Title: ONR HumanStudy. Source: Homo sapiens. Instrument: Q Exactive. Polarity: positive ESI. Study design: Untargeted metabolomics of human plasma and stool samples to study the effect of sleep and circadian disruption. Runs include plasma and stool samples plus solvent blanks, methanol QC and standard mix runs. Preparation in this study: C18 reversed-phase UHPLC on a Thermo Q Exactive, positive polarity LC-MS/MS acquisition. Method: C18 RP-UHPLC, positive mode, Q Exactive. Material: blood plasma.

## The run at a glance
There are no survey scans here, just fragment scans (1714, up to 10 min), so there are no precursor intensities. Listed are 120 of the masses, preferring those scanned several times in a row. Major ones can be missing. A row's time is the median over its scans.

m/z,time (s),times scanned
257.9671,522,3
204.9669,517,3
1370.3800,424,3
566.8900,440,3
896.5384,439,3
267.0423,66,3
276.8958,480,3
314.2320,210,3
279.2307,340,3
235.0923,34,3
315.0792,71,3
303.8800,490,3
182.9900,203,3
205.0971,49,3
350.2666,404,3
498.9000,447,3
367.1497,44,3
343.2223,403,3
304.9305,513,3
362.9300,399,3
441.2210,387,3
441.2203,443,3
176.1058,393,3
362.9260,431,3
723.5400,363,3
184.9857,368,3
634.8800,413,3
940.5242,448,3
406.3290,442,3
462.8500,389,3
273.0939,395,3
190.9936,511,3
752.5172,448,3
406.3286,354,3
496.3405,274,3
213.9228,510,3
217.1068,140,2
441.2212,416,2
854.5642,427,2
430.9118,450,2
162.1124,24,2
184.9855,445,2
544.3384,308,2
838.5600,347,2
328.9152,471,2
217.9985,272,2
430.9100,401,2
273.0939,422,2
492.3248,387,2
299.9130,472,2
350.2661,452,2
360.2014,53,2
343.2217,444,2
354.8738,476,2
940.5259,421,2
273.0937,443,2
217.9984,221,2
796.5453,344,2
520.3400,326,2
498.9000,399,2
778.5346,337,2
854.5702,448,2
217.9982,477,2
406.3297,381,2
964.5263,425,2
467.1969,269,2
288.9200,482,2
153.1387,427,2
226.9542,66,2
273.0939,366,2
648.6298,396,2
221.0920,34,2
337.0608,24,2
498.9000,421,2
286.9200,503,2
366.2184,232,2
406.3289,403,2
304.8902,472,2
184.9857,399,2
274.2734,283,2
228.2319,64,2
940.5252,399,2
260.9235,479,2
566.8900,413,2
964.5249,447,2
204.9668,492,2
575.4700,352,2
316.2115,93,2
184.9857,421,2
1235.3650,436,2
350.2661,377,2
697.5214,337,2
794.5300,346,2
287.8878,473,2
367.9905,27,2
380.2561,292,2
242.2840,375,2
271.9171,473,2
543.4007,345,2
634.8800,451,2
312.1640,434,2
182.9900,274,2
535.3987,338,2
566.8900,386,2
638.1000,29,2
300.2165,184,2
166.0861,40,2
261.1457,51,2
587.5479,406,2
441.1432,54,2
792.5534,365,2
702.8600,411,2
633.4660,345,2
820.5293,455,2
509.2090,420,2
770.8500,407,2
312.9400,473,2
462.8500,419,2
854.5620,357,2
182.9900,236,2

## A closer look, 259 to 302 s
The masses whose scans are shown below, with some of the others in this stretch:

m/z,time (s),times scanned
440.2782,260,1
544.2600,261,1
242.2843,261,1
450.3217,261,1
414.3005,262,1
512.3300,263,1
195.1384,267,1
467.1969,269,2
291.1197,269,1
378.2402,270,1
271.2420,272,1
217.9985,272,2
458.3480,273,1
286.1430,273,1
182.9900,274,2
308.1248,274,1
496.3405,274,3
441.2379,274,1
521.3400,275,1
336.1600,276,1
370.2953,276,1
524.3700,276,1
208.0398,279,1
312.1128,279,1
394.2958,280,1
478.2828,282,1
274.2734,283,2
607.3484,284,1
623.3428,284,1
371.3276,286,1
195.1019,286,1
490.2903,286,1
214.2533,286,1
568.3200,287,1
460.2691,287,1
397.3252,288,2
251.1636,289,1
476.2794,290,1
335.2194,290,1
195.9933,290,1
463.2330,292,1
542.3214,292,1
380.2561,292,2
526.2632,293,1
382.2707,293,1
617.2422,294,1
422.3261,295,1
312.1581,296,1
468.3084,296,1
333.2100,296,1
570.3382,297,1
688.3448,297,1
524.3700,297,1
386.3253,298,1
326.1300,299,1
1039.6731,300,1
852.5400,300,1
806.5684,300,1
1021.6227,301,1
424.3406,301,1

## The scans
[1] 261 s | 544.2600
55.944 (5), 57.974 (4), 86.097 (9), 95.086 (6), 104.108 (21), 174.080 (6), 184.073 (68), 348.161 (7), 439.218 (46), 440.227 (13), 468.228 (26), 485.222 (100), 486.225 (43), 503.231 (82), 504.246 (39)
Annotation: Low-mass fragments fit 104.108 C5H14NO+, 95.086 C7H11+, 86.097 C5H12N+. Possible markers: 104.108 (choline).

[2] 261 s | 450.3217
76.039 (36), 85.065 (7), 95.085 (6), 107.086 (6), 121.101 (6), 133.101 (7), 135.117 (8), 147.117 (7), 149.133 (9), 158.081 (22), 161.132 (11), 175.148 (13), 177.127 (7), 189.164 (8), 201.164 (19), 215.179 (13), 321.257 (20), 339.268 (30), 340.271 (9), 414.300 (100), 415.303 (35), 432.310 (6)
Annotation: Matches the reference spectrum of Glycoursodeoxycholic acid. Formula C26H43NO5, ion [M+H]+, structure CC(CCC(=O)NCC(=O)O)C1CCC2C3C(O)CC4CC(O)CCC4(C)C3CCC12C. Class: Steroids and steroid derivatives.
Peak assignments:
  432.310: C26H42NO4+ (H2O lost)
  414.300: C26H40NO3+ (2 H2O lost)
  339.268: C24H35O+
  321.257: C24H33+
  215.179: C16H23+
  201.164: C15H21+
  189.164: C14H21+
  177.127: C12H17O+
  175.148: C13H19+
  161.132: C12H17+
  158.081: C7H12NO3+ (piece *C(C)CCC(=O)NCC(=O)O)
  149.133: C11H17+
  147.117: C11H15+
  135.117: C10H15+
  133.101: C10H13+
  121.101: C9H13+
  107.086: C8H11+
  95.085: C7H11+
  85.065: C5H9O+
  76.039: C2H6NO2+

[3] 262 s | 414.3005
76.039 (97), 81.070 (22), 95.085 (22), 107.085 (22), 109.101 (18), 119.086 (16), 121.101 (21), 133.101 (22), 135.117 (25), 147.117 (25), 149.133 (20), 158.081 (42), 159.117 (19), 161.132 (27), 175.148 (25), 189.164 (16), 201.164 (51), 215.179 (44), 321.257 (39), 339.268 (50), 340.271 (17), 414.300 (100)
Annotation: Comes out with scan 2, and the two masses fit one molecule, C26H43NO5, as [M+H]+ there and [M+H-2H2O]+ here. That would make the ion C26H40NO3+.
Peak assignments:
  414.300: C26H40NO3+ (precursor)
  339.268: C24H35O+ (C2H5NO2 lost)
  321.257: C24H33+ (C2H7NO3 lost)
  215.179: C16H23+ (C10H17NO3 lost)
  201.164: C15H21+
  189.164: C14H21+
  175.148: C13H19+
  161.132: C12H17+
  159.117: C12H15+
  158.081: C7H12NO3+
  149.133: C11H17+
  147.117: C11H15+
  135.117: C10H15+
  133.101: C10H13+
  121.101: C9H13+
  119.086: C9H11+
  109.101: C8H13+
  107.085: C8H11+
  95.085: C7H11+
  81.070: C6H9+
  76.039: C2H6NO2+

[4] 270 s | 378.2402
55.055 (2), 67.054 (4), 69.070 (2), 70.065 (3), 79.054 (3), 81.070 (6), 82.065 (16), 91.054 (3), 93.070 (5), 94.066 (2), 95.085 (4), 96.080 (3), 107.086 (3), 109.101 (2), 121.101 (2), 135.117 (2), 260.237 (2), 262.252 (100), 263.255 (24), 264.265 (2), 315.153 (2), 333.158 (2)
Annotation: Ion formula C18H37NO5P+; adduct and structure open.

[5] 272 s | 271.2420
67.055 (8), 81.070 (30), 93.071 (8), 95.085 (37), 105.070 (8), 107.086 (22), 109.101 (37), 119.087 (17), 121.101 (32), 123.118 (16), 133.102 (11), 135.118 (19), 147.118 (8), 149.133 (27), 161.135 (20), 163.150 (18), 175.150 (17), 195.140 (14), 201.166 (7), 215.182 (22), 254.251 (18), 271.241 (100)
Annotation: Ion formula C20H31+; adduct and structure open. (p = 1.00).
Peak assignments:
  271.241: C20H31+ (precursor)
  149.133: C11H17+ (C9H14 lost)
  147.118: C11H15+ (C9H16 lost)
  133.102: C10H13+ (C10H18 lost)
  121.101: C9H13+ (C11H18 lost)
  119.087: C9H11+ (C11H20 lost)
  109.101: C8H13+ (C12H18 lost)
  107.086: C8H11+ (C12H20 lost)
  105.070: C8H9+ (C12H22 lost)
  95.085: C7H11+ (C13H20 lost)
  93.071: C7H9+ (C13H22 lost)
  81.070: C6H9+ (C14H22 lost)
  67.055: C5H7+

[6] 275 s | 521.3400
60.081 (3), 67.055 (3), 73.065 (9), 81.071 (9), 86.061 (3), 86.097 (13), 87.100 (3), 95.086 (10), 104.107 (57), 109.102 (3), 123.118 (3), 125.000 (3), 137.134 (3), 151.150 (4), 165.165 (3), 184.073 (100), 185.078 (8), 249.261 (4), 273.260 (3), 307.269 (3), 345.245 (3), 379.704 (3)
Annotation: Low-mass fragments fit 104.107 C5H14NO+, 95.086 C7H11+, 86.097 C5H12N+, 81.071 C6H9+, 73.065 C4H9O+. Possible markers: 104.107 (choline).

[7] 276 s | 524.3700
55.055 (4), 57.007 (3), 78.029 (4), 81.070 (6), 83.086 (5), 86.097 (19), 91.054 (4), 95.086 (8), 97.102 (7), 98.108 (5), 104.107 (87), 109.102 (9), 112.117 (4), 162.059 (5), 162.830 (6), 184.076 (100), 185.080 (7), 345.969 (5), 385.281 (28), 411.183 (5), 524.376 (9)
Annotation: Ion formula C26H55NO7P+; adduct and structure open. (p = 1.00). Likely class: Glycerophospholipids.
Peak assignments:
  524.376: C26H55NO7P+ (precursor)
  184.076: C12H10NO+
  109.102: C8H13+
  104.107: C5H14NO+
  97.102: C7H13+
  95.086: C7H11+
  91.054: C7H7+
  86.097: C5H12N+
  83.086: C6H11+
  81.070: C6H9+

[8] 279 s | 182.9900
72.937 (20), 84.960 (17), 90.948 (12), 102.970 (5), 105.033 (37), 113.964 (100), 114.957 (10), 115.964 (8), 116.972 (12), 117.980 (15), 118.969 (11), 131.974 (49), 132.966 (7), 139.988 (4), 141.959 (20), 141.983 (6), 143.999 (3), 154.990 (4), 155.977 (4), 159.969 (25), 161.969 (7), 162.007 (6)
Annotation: Likely inorganic or metal-containing ion. (p = 0.80)

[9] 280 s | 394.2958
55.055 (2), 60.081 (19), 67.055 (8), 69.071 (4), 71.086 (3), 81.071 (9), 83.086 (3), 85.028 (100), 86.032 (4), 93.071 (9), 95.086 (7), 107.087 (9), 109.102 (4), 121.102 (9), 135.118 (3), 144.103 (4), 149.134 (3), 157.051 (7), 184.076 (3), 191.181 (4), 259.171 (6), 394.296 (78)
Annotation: Ion formula C23H40NO4+; adduct and structure open. (p = 1.00). Likely class: Fatty Acyls.
Peak assignments:
  394.296: C23H40NO4+ (precursor)
  121.102: C9H13+
  107.087: C8H11+
  95.086: C7H11+
  93.071: C7H9+
  85.028: C4H5O2+
  81.071: C6H9+
  69.071: C5H9+
  67.055: C5H7+
  60.081: C3H10N+

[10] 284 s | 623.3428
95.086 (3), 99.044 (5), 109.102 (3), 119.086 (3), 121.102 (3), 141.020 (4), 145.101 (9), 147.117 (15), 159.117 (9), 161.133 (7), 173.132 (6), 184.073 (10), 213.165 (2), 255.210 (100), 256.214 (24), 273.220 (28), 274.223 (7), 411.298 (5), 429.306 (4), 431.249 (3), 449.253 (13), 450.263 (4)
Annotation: Likely formula C33H50O11 ([M+H]+, ion C33H51O11+). (p = 0.94). Likely class: Steroids and steroid derivatives.
Peak assignments:
  449.253: C25H37O7+ (C8H14O4 lost)
  411.298: C20H43O8+
  273.220: C19H29O+
  255.210: C19H27+
  173.132: C13H17+
  161.133: C12H17+
  159.117: C12H15+
  147.117: C11H15+
  145.101: C11H13+
  99.044: C5H7O2+
Ranked candidates for C33H50O11 [M+H]+:
  14% CC1C2C(CC3C4CCC5CC(OC6OC(C(=O)O)C(O)C(O)C6O)CCC5(C)C4CCC32C)OC12CCC(C(=O)O)CO2 (in silico)
  86% other

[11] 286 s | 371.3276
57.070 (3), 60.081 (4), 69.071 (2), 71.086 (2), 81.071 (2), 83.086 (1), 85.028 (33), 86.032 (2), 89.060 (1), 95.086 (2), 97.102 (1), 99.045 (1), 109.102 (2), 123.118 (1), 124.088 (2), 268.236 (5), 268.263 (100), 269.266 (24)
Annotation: Tentative: Myristamidopropyl betaine (C21H43N2O3, [M]+), CCCCCCCCCCCCCC(=O)NCCC[N+](C)(C)CC(=O)O, or a close isomer. Chain isomers are possible.
Peak assignments:
  268.263: C17H34NO+ (C4H9NO2 lost)
  123.118: C9H15+
  109.102: C8H13+
  95.086: C7H11+
  83.086: C6H11+
  81.071: C6H9+
  71.086: C5H11+
  69.071: C5H9+
  57.070: C4H9+

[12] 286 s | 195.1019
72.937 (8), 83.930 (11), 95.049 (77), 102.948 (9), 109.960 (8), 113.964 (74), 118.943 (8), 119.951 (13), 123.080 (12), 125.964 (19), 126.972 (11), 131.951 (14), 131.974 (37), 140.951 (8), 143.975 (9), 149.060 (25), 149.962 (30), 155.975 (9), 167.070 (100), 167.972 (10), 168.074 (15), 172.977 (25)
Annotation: [M+H]+ of C11H14O3; a weak lead is Ethyl 4-ethoxybenzoate, CCOC(=O)c1ccc(OCC)cc1 or something close to it. Much of the strong signal is not assigned to this ion.

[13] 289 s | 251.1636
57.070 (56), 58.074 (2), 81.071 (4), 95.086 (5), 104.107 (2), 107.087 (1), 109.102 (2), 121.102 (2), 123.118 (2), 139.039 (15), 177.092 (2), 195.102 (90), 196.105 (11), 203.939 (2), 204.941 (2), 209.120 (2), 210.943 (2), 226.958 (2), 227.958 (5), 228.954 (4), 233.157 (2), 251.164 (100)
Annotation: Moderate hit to 3,5-Di-Tert-Butyl-4-Hydroxybenzoic Acid, CC(C)(C)c1cc(C(=O)O)cc(C(C)(C)C)c1O; C15H22O3 as [M+H]+. The formula is firmer than the structure. Compound class: Benzenoids > Benzene and substituted derivatives.
Peak assignments:
  251.164: C15H23O3+ (precursor)
  195.102: C11H15O3+ (C4H8 lost)
  177.092: C11H13O2+ (C4H10O lost)
  139.039: C7H7O3+ (C8H16 lost)
  57.070: C4H9+ (C11H14O3 lost)

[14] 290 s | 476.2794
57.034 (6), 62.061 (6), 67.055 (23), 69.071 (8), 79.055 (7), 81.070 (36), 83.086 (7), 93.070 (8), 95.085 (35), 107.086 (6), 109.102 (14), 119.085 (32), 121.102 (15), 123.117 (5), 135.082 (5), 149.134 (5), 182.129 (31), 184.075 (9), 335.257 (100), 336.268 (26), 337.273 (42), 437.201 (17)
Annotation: Ion formula C23H43NO7P+; adduct and structure open. (p = 1.00). Likely class: Glycerophospholipids.
Peak assignments:
  337.273: C21H37O3+ (C2H6NO4P lost)
  336.268: C17H39NO3P+ (C6H4O4 lost)
  335.257: C21H35O3+ (C2H8NO4P lost)
  184.075: C12H10NO+
  149.134: C11H17+
  123.117: C9H15+
  121.102: C9H13+
  119.085: C9H11+
  109.102: C8H13+
  107.086: C8H11+
  95.085: C7H11+
  93.070: C7H9+
  83.086: C6H11+
  81.070: C6H9+
  79.055: C6H7+
  69.071: C5H9+
  67.055: C5H7+
  62.061: C2H8NO+
  57.034: C3H5O+

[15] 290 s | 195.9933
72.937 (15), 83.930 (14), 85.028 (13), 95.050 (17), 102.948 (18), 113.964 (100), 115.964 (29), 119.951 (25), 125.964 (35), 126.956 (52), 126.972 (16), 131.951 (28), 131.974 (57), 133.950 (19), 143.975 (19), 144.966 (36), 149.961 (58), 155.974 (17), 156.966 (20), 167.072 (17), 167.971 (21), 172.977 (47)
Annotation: Likely inorganic or metal-containing ion. (p = 0.80)

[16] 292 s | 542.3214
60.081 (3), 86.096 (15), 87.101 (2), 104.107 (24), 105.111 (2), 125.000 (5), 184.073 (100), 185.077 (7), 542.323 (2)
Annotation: Level 3: LPC 20:5 | C28H48NO7P | [M+H]+.
Peak assignments:
  542.323: C28H49NO7P+ (precursor)
  184.073: C5H15NO4P+
  125.000: C2H6O4P+
  104.107: C5H14NO+
  86.096: C5H12N+

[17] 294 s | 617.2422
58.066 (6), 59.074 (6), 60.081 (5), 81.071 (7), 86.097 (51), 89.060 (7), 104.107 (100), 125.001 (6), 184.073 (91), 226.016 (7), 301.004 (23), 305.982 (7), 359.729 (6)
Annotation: Low-mass fragments fit 104.107 C5H14NO+, 89.060 C4H9O2+, 86.097 C5H12N+, 81.071 C6H9+, 60.081 C3H10N+, 58.066 C3H8N+. Possible markers: 104.107 (choline).

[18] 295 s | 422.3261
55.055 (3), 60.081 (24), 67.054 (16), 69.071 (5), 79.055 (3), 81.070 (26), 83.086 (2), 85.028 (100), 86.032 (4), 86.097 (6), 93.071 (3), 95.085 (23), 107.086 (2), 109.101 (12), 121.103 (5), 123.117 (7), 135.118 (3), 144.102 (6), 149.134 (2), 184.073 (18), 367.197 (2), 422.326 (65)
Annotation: Ion formula C25H44NO4+; adduct and structure open. (p = 1.00). Likely class: Fatty Acyls.
Peak assignments:
  422.326: C25H44NO4+ (precursor)
  144.102: C7H14NO2+
  123.117: C9H15+
  109.101: C8H13+
  95.085: C7H11+
  86.097: C5H12N+
  85.028: C4H5O2+
  81.070: C6H9+
  69.071: C5H9+
  67.054: C5H7+
  60.081: C3H10N+

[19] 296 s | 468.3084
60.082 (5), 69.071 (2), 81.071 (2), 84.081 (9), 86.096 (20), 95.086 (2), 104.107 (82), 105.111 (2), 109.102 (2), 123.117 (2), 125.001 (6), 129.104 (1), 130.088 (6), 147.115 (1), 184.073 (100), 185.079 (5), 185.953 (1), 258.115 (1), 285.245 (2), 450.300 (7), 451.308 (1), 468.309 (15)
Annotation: [M+H]+ of LPC 14:0, C22H46NO7P (rule-based lipid annotation). Branching and the place of the chain on the backbone are not determined.
Peak assignments:
  468.309: C22H47NO7P+ (precursor)
  450.300: C22H45NO6P+ (H2O lost)
  184.073: C5H15NO4P+
  104.107: C5H14NO+
  86.096: C5H12N+
  84.081: C5H10N+
  60.082: C3H10N+

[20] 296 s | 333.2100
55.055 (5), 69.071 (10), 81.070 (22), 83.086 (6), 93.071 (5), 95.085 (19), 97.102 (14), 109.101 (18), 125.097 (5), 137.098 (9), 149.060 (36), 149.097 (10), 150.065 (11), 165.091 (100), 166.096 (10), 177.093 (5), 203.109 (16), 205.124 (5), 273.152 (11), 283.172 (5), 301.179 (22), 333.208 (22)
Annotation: Low-mass fragments fit 149.097 C10H13O+, 125.097 C8H13O+, 109.101 C8H13+, 97.102 C7H13+, 95.085 C7H11+, 93.071 C7H9+, 83.086 C6H11+, 81.070 C6H9+, 69.071 C5H9+. Candidate ion formulas, none certain: C17H33O4S+, score 0.19.

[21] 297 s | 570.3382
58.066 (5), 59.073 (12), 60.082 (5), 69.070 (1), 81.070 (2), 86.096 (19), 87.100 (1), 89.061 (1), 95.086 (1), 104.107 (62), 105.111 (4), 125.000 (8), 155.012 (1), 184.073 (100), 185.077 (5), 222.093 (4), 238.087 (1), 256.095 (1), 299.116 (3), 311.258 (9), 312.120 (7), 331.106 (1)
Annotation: Low-mass fragments fit 104.107 C5H14NO+, 86.096 C5H12N+, 60.082 C3H10N+. Possible markers: 104.107 (choline). Candidate ion formulas, none certain: C31H49NNaO7+, score 0.08.

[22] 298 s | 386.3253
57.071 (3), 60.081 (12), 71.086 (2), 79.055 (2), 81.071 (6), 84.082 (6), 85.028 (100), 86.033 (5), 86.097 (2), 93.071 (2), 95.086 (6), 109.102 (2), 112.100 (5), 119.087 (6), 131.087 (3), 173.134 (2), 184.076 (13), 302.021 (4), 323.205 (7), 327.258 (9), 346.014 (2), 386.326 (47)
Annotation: Ion formula C22H44NO4+; adduct and structure open. (p = 1.00). Likely class: Fatty Acyls.
Peak assignments:
  386.326: C22H44NO4+ (precursor)
  95.086: C7H11+
  85.028: C4H5O2+
  84.082: C5H10N+
  81.071: C6H9+
  60.081: C3H10N+

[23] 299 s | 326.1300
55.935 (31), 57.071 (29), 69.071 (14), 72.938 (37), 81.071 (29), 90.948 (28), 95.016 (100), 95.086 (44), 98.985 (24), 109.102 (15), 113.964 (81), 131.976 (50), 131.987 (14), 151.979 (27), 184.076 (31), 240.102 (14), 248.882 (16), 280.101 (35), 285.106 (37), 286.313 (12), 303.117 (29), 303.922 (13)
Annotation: Low-mass fragments fit 109.102 C8H13+, 95.086 C7H11+, 81.071 C6H9+, 69.071 C5H9+, 57.071 C4H9+.

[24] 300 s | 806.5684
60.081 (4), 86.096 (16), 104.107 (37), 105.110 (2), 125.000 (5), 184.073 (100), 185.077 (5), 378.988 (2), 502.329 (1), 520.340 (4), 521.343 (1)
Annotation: Best ion formula, uncertain: C44H82NNaO8P+. A better scan would help confirm this. (p = 0.54).
Peak assignments:
  104.107: C5H14NO+
  86.096: C5H12N+

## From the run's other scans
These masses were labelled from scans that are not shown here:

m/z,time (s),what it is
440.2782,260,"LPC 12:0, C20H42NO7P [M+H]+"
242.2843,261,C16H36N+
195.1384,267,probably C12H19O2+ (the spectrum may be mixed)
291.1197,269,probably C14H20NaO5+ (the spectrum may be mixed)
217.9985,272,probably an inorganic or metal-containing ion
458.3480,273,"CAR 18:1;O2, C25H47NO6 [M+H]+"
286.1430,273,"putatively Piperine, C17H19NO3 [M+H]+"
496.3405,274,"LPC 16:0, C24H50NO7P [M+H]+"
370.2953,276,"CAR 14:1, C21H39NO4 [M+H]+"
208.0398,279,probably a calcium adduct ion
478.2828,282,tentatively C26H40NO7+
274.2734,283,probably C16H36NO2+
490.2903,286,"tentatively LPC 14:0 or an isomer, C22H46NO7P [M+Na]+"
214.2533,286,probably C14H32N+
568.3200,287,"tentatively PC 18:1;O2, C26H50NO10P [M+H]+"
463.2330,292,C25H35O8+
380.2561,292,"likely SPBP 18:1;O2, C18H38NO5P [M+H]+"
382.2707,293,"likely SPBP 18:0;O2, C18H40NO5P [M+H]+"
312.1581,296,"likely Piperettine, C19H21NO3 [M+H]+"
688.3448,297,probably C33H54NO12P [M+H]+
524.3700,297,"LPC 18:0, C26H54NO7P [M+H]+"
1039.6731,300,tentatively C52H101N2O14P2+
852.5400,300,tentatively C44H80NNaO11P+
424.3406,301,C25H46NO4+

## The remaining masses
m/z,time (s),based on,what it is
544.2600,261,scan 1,not assigned
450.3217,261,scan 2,"putatively Glycoursodeoxycholic acid, C26H43NO5 [M+H]+"
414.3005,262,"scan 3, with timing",probably [M+H-2H2O]+ of the molecule that gives 450.3217 (putatively Glycoursodeoxycholic acid)
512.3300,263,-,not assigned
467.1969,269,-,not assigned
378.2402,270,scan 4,probably C18H37NO5P+
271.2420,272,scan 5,C20H31+
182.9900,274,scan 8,probably an inorganic or metal-containing ion
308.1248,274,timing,probably [M+Na]+ of the molecule that gives 286.1430 (putatively Piperine)
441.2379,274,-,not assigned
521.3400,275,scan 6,not assigned
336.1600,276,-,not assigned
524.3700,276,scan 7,C26H55NO7P+
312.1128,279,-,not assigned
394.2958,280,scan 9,C23H40NO4+
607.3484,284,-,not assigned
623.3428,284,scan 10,probably C33H50O11 [M+H]+
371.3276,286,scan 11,"tentatively Myristamidopropyl betaine or an isomer, C21H43N2O3 [M]+, usually a lab contaminant"
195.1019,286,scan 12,"tentatively Ethyl 4-ethoxybenzoate or an isomer, C11H14O3 [M+H]+ (the spectrum may be mixed)"
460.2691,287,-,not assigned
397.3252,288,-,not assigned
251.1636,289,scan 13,"tentatively 3,5-Di-Tert-Butyl-4-Hydroxybenzoic Acid or an isomer, C15H22O3 [M+H]+, usually a lab contaminant"
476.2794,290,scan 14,C23H43NO7P+
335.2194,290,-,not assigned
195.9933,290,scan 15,probably an inorganic or metal-containing ion
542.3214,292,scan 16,"LPC 20:5, C28H48NO7P [M+H]+"
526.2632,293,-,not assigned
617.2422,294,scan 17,not assigned
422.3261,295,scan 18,C25H44NO4+
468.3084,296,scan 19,"LPC 14:0, C22H46NO7P [M+H]+"
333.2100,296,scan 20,not assigned
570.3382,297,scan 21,not assigned
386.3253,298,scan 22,C22H44NO4+
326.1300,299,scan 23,not assigned
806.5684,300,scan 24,tentatively C44H82NNaO8P+
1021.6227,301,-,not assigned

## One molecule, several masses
- At 261 s, 2 masses probably come from one molecule, putatively Glycoursodeoxycholic acid (C26H43NO5): 450.3217 [M+H]+ and 414.3005 [M+H-2H2O]+.
- At 273 s, 2 masses probably come from one molecule, putatively Piperine (C17H19NO3): 286.1430 [M+H]+ and 308.1248 [M+Na]+.